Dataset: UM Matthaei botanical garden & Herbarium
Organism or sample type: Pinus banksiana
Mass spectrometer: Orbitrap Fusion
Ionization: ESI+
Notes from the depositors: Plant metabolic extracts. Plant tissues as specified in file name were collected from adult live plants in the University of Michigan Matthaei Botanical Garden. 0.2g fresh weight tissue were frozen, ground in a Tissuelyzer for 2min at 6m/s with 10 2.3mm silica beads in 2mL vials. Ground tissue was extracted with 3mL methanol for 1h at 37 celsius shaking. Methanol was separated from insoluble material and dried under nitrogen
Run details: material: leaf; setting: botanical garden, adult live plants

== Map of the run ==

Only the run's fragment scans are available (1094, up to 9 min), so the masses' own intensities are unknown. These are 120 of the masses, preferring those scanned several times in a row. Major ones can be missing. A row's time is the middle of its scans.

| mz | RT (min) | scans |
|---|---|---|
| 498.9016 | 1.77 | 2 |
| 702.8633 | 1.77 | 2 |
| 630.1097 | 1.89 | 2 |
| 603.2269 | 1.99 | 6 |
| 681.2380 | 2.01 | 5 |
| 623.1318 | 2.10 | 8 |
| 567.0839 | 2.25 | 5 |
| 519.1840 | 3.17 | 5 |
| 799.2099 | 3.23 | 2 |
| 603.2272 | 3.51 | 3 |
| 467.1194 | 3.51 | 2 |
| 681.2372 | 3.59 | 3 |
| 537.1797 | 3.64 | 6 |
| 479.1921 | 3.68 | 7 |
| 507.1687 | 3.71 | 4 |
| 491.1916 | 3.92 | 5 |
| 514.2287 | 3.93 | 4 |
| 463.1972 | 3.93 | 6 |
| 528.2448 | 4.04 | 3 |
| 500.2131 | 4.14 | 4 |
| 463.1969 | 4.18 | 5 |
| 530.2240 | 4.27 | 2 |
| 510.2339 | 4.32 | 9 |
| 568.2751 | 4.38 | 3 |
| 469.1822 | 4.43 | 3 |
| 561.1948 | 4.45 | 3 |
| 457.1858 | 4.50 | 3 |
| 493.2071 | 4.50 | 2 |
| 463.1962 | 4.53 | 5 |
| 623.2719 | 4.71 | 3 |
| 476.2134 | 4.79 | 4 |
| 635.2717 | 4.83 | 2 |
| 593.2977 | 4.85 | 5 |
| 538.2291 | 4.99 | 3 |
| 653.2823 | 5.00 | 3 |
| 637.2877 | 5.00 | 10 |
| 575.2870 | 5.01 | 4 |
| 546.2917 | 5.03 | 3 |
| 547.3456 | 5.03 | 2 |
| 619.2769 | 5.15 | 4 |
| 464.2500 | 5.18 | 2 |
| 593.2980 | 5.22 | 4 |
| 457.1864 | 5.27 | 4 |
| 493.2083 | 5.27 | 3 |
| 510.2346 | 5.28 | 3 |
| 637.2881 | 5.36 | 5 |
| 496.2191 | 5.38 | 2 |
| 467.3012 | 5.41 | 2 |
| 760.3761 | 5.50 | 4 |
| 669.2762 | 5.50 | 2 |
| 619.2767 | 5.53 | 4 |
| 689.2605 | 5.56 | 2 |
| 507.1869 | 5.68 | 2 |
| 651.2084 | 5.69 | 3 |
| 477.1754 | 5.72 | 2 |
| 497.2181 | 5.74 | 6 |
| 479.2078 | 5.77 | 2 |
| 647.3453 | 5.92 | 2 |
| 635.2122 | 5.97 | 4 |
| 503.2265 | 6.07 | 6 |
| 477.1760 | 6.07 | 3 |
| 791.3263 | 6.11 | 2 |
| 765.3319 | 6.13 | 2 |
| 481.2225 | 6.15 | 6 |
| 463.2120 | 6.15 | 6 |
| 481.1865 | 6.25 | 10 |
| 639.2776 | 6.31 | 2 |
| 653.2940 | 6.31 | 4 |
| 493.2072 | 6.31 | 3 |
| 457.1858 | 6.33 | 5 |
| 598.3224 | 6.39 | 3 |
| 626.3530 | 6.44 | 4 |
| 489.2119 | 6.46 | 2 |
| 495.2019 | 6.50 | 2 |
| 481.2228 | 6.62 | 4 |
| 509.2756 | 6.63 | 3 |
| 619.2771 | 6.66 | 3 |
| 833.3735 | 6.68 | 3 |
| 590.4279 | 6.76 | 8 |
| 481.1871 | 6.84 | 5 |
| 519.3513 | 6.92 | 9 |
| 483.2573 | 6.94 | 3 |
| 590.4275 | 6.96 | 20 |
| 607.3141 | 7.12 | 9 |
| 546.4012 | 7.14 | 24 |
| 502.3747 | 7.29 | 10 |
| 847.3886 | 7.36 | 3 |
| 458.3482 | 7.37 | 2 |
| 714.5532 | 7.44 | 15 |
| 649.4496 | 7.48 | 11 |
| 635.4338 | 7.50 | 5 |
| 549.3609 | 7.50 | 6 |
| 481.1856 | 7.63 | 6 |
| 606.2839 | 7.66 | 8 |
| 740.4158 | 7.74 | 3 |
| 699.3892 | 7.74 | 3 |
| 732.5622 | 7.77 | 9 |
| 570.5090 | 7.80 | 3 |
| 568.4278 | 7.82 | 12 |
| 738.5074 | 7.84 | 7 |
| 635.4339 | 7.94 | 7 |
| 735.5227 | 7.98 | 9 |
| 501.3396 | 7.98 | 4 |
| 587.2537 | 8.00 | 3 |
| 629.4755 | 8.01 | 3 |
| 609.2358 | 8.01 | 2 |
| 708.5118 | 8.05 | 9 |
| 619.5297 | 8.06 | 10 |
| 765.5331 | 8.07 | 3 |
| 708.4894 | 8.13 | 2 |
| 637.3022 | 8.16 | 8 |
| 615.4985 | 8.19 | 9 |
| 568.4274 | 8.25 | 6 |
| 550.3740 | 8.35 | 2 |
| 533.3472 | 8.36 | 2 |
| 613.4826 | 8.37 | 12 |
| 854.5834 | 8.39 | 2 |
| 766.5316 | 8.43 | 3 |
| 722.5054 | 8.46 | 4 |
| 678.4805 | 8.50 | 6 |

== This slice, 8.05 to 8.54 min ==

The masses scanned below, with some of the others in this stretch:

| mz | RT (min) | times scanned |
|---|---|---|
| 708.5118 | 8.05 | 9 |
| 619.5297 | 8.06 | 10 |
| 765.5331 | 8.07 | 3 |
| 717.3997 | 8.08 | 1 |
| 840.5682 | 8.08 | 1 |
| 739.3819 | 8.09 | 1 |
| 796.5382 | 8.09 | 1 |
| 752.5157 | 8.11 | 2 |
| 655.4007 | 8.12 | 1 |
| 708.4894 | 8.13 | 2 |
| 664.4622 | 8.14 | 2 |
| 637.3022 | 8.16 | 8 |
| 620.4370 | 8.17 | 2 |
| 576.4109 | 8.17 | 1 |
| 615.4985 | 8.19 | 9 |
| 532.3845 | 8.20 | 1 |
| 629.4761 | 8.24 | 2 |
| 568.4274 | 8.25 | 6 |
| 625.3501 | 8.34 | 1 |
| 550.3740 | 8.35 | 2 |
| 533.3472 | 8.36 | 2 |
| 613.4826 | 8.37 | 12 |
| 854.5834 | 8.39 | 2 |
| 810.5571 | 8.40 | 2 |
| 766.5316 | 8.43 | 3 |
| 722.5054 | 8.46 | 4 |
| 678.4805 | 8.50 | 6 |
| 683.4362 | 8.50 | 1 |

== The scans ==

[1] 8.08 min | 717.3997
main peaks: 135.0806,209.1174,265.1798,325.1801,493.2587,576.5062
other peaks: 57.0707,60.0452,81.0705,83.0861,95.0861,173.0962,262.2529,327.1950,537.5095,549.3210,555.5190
Tentative composition C43H57O9+. Estimated probability 0.61.
Peaks: m/z 57.0707 C4H9+; m/z 81.0705 C6H9+; m/z 83.0861 C6H11+; m/z 95.0861 C7H11+; m/z 135.0806 C9H11O+; m/z 173.0962 C12H13O+; m/z 209.1174 C12H17O3+; m/z 265.1798 C16H25O3+; m/z 325.1801 C21H25O3+; m/z 327.1950 C21H27O3+; m/z 493.2587 C30H37O6+; m/z 549.3210 C34H45O6+ (loss of C9H12O3)

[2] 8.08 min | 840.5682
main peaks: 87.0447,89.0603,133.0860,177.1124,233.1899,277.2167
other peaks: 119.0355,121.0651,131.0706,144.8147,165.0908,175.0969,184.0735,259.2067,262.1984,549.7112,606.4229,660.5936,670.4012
Likely formula C42H78O15 ([M+NH4]+, ion C42H82NO15+). Estimated probability 0.71.
Peaks: m/z 87.0447 C4H7O2+; m/z 89.0603 C4H9O2+; m/z 121.0651 C8H9O+; m/z 131.0706 C6H11O3+; m/z 133.0860 C6H13O3+; m/z 165.0908 C10H13O2+; m/z 175.0969 C8H15O4+; m/z 177.1124 C8H17O4+; m/z 233.1899 C16H25O+; m/z 259.2067 C18H27O+; m/z 277.2167 C18H29O2+; m/z 606.4229 C31H60NO10+; m/z 670.4012 C31H60NO14+ (loss of C11H22O)

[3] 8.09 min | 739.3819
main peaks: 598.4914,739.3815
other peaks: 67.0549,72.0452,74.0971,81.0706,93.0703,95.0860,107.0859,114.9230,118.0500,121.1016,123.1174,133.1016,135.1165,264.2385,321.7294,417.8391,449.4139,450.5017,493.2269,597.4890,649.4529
Fragments with one fitting formula: 135.1165 C10H15+, 133.1016 C10H13+, 123.1174 C9H15+, 121.1016 C9H13+, 118.0500 C4H8NO3+, 107.0859 C8H11+, 95.0860 C7H11+, 93.0703 C7H9+, 81.0706 C6H9+, 74.0971 C4H12N+, 72.0452 C3H6NO+, 67.0549 C5H7+.

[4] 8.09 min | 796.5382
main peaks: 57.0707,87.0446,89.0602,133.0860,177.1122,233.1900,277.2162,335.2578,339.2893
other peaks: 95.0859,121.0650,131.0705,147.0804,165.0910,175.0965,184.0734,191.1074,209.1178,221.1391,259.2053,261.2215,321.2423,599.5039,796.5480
Likely formula C40H74O14 ([M+NH4]+, ion C40H78NO14+). A better scan would help confirm this. Estimated probability 0.82.
Chance of each structure for C40H74O14 [M+NH4]+: Triton X-100.13, CC(C)(C)CC(C)(C)c1ccc(OCCOCCOCCOCCOCCOCCOCCOCCOCCOCCOCCOCCOCCO)cc1: 0.39; CCCCCCCCc1ccc(OCCOCCOCCOCCOCCOCCOCCOCCOCCOCCOCCOCCOCCO)cc1: 0.18; none of these: 0.43
Peaks: m/z 57.0707 C4H9+; m/z 87.0446 C4H7O2+; m/z 89.0602 C4H9O2+; m/z 95.0859 C7H11+; m/z 121.0650 C8H9O+; m/z 131.0705 C6H11O3+; m/z 133.0860 C6H13O3+; m/z 147.0804 C10H11O+; m/z 165.0910 C10H13O2+; m/z 175.0965 C8H15O4+; m/z 177.1122 C8H17O4+; m/z 191.1074 C12H15O2+; m/z 209.1178 C12H17O3+; m/z 221.1391 C10H21O5+; m/z 233.1900 C16H25O+; m/z 259.2053 C18H27O+; m/z 261.2215 C18H29O+; m/z 277.2162 C18H29O2+; m/z 321.2423 C20H33O3+; m/z 335.2578 C21H35O3+; m/z 339.2893 C21H39O3+; m/z 599.5039 C39H67O4+; m/z 796.5480 C40H78NO14+ precursor

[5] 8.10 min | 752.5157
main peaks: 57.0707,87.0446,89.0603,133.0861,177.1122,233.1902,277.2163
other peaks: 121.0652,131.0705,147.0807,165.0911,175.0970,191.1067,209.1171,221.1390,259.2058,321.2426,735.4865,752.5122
Tentatively CC(C)(C)CC(C)(C)c1ccc(OCCOCCOCCOCCOCCOCCOCCOCCOCCOCCOCCOCCO)cc1 (C38H70O13, [M+NH4]+). Estimated probability 0.58. Class: Benzene and substituted derivatives.
Chance of each structure for C38H70O13 [M+NH4]+: CC(C)(C)CC(C)(C)c1ccc(OCCOCCOCCOCCOCCOCCOCCOCCOCCOCCOCCOCCO)cc1: 0.58; CCCCCCCCc1ccc(OCCOCCOCCOCCOCCOCCOCCOCCOCCOCCOCCOCCO)cc1: 0.08; none of these: 0.34
Peaks: m/z 57.0707 C4H9+; m/z 87.0446 C4H7O2+; m/z 89.0603 C4H9O2+; m/z 121.0652 C8H9O+; m/z 131.0705 C6H11O3+; m/z 133.0861 C6H13O3+; m/z 147.0807 C10H11O+; m/z 165.0911 C10H13O2+; m/z 175.0970 C8H15O4+; m/z 177.1122 C8H17O4+; m/z 191.1067 C12H15O2+; m/z 209.1171 C12H17O3+; m/z 221.1390 C10H21O5+; m/z 233.1902 C16H25O+; m/z 259.2058 C18H27O+; m/z 277.2163 C18H29O2+; m/z 321.2426 C20H33O3+; m/z 735.4865 C38H71O13+ (loss of NH3); m/z 752.5122 C38H74NO13+ precursor

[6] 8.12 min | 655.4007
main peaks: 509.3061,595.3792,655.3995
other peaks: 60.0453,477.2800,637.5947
Losses from the precursor: C2H4O2 to 595.3792. Fragments with one fitting formula: 60.0453 C2H6NO+.

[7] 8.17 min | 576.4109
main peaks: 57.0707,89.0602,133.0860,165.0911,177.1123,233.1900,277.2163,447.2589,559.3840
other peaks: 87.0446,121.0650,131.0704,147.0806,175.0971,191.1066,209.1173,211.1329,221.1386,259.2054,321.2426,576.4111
Tentatively Anapoe-X-114, CC(C)(C)CC(C)(C)c1ccc(OCCOCCOCCOCCOCCOCCOCCOCCO)cc1 (C30H54O9, [M+NH4]+). Estimated probability 0.54.
Chance of each structure for C30H54O9 [M+NH4]+: Anapoe-X-114, CC(C)(C)CC(C)(C)c1ccc(OCCOCCOCCOCCOCCOCCOCCOCCO)cc1: 0.54; CCCCCCCCc1ccc(OCCOCCOCCOCCOCCOCCOCCOCCO)cc1: 0.11; none of these: 0.35
Peaks: m/z 57.0707 C4H9+; m/z 87.0446 C4H7O2+; m/z 89.0602 C4H9O2+; m/z 121.0650 C8H9O+; m/z 131.0704 C6H11O3+; m/z 133.0860 C6H13O3+; m/z 147.0806 C10H11O+; m/z 165.0911 C10H13O2+; m/z 175.0971 C8H15O4+; m/z 177.1123 C8H17O4+; m/z 191.1066 C12H15O2+; m/z 209.1173 C12H17O3+; m/z 211.1329 C12H19O3+; m/z 221.1386 C10H21O5+; m/z 233.1900 C16H25O+; m/z 259.2054 C18H27O+; m/z 277.2163 C18H29O2+; m/z 447.2589 C22H39O9+ (loss of C8H19N); m/z 559.3840 C30H55O9+ (loss of NH3); m/z 576.4111 C30H58NO9+ precursor

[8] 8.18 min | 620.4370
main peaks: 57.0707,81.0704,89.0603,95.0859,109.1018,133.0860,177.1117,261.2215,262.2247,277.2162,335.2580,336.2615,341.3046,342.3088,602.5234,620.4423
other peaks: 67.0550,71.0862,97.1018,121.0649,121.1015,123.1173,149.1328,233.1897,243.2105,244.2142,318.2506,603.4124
Likely formula C32H58O10 ([M+NH4]+, ion C32H62NO10+). Estimated probability 0.96.
Chance of each structure for C32H58O10 [M+NH4]+: Igepal CA, CC(C)(C)CC(C)(C)c1ccc(OCCOCCOCCOCCOCCOCCOCCOCCOCCO)cc1: 0.22; CCCCCCCCc1ccc(OCCOCCOCCOCCOCCOCCOCCOCCOCCO)cc1: 0.10; none of these: 0.68
Peaks: m/z 57.0707 C4H9+; m/z 67.0550 C5H7+; m/z 71.0862 C5H11+; m/z 81.0704 C6H9+; m/z 89.0603 C4H9O2+; m/z 95.0859 C7H11+; m/z 97.1018 C7H13+; m/z 109.1018 C8H13+; m/z 121.0649 C8H9O+; m/z 121.1015 C9H13+; m/z 123.1173 C9H15+; m/z 133.0860 C6H13O3+; m/z 149.1328 C11H17+; m/z 177.1117 C8H17O4+; m/z 233.1897 C16H25O+; m/z 243.2105 C18H27+; m/z 261.2215 C18H29O+; m/z 277.2162 C18H29O2+; m/z 335.2580 C21H35O3+; m/z 341.3046 C21H41O3+; m/z 603.4124 C32H59O10+ (loss of NH3); m/z 620.4423 C32H62NO10+ precursor

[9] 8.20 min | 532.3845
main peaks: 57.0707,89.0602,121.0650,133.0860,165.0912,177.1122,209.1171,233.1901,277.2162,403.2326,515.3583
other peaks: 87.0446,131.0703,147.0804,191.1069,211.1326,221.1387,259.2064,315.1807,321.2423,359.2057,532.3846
[M+NH4]+ of C28H50O8, probably CC(C)(C)CC(C)(C)c1ccc(OCCOCCOCCOCCOCCOCCOCCO)cc1. Estimated probability 0.79. Class: Benzene and substituted derivatives.
Chance of each structure for C28H50O8 [M+NH4]+: CC(C)(C)CC(C)(C)c1ccc(OCCOCCOCCOCCOCCOCCOCCO)cc1: 0.79; none of these: 0.21
Peaks: m/z 57.0707 C4H9+; m/z 87.0446 C4H7O2+; m/z 121.0650 C8H9O+; m/z 131.0703 C6H11O3+; m/z 147.0804 C10H11O+; m/z 165.0912 C10H13O2+; m/z 191.1069 C12H15O2+; m/z 209.1171 C12H17O3+; m/z 211.1326 C12H19O3+; m/z 233.1901 C16H25O+; m/z 259.2064 C18H27O+; m/z 277.2162 C18H29O2+; m/z 315.1807 C16H27O6+; m/z 359.2057 C18H31O7+ (loss of C10H23NO); m/z 403.2326 C20H35O8+ (loss of C8H19N); m/z 515.3583 C28H51O8+ (loss of NH3); m/z 532.3846 C28H54NO8+ precursor

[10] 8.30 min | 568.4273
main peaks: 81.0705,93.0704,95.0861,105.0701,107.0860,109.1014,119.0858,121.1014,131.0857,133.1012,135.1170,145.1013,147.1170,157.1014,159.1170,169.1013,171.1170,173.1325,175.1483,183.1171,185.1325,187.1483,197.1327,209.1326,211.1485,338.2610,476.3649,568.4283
Fragments with one fitting formula: 173.1325 C13H17+, 171.1170 C13H15+, 169.1013 C13H13+, 159.1170 C12H15+, 157.1014 C12H13+, 147.1170 C11H15+, 145.1013 C11H13+, 135.1170 C10H15+, 133.1012 C10H13+, 131.0857 C10H11+, 121.1014 C9H13+, 119.0858 C9H11+, 109.1014 C8H13+, 107.0860 C8H11+, 105.0701 C8H9+, 95.0861 C7H11+, 93.0704 C7H9+, 81.0705 C6H9+. Formula candidates: C36H59NO2P+ 0.13.

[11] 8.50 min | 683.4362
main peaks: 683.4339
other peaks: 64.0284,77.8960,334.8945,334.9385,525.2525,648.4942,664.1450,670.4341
Composition C35H64NaO11+; not identified further. This ion alone may not settle the call.

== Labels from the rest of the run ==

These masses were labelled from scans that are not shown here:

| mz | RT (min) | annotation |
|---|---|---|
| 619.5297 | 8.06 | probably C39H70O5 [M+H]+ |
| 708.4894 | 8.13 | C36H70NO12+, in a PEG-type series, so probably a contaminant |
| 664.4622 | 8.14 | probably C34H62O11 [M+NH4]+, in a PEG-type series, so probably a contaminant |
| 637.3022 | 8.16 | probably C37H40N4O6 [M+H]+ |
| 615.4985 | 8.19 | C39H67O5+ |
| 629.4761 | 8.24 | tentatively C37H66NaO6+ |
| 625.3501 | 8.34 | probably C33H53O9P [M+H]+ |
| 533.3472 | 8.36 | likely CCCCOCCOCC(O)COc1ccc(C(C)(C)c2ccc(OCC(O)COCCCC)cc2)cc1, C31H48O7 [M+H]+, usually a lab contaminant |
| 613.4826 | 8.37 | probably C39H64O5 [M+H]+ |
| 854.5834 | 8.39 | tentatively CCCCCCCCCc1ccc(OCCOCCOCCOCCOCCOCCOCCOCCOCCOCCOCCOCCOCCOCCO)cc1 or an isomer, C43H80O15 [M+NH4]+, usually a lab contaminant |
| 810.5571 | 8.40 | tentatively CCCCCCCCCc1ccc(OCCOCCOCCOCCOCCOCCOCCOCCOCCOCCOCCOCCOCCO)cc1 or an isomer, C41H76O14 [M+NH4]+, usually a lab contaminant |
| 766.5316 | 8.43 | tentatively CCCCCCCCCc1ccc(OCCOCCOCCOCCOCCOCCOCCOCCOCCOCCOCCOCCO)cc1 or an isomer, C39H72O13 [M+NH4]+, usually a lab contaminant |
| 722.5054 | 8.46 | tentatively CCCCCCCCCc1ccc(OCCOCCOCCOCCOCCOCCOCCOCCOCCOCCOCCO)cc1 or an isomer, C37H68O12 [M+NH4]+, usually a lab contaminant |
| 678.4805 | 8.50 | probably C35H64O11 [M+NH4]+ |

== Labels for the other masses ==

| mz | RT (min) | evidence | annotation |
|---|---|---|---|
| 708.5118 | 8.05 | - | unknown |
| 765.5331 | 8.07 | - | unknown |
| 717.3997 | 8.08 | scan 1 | tentatively C43H57O9+ |
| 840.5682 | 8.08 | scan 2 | probably C42H78O15 [M+NH4]+ |
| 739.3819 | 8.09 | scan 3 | unknown |
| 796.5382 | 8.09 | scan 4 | probably C40H74O14 [M+NH4]+ |
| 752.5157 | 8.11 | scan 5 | tentatively CC(C)(C)CC(C)(C)c1ccc(OCCOCCOCCOCCOCCOCCOCCOCCOCCOCCOCCOCCO)cc1, C38H70O13 [M+NH4]+, usually a lab contaminant |
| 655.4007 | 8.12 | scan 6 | unknown |
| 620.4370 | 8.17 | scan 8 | probably C32H58O10 [M+NH4]+, in a PEG-type series, so probably a contaminant |
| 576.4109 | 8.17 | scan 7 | tentatively Anapoe-X-114, C30H54O9 [M+NH4]+, usually a lab contaminant |
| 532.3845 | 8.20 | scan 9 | likely CC(C)(C)CC(C)(C)c1ccc(OCCOCCOCCOCCOCCOCCOCCO)cc1, C28H50O8 [M+NH4]+, usually a lab contaminant |
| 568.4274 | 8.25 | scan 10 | unknown |
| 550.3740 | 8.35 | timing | probably [M+NH4]+ of the molecule that gives 533.3472 (C31H48O7), usually a lab contaminant |
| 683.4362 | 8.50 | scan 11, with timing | probably [M+Na]+ of the molecule that gives 678.4805 (C35H64O11) |

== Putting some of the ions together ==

- At 8.36 min, 2 masses probably come from one molecule, likely CCCCOCCOCC(O)COc1ccc(C(C)(C)c2ccc(OCC(O)COCCCC)cc2)cc1 (C31H48O7), usually a lab contaminant: 533.3472 [M+H]+ and 550.3740 [M+NH4]+.
- At 8.50 min, 2 masses probably come from one molecule, C35H64O11: 678.4805 [M+NH4]+ and 683.4362 [M+Na]+.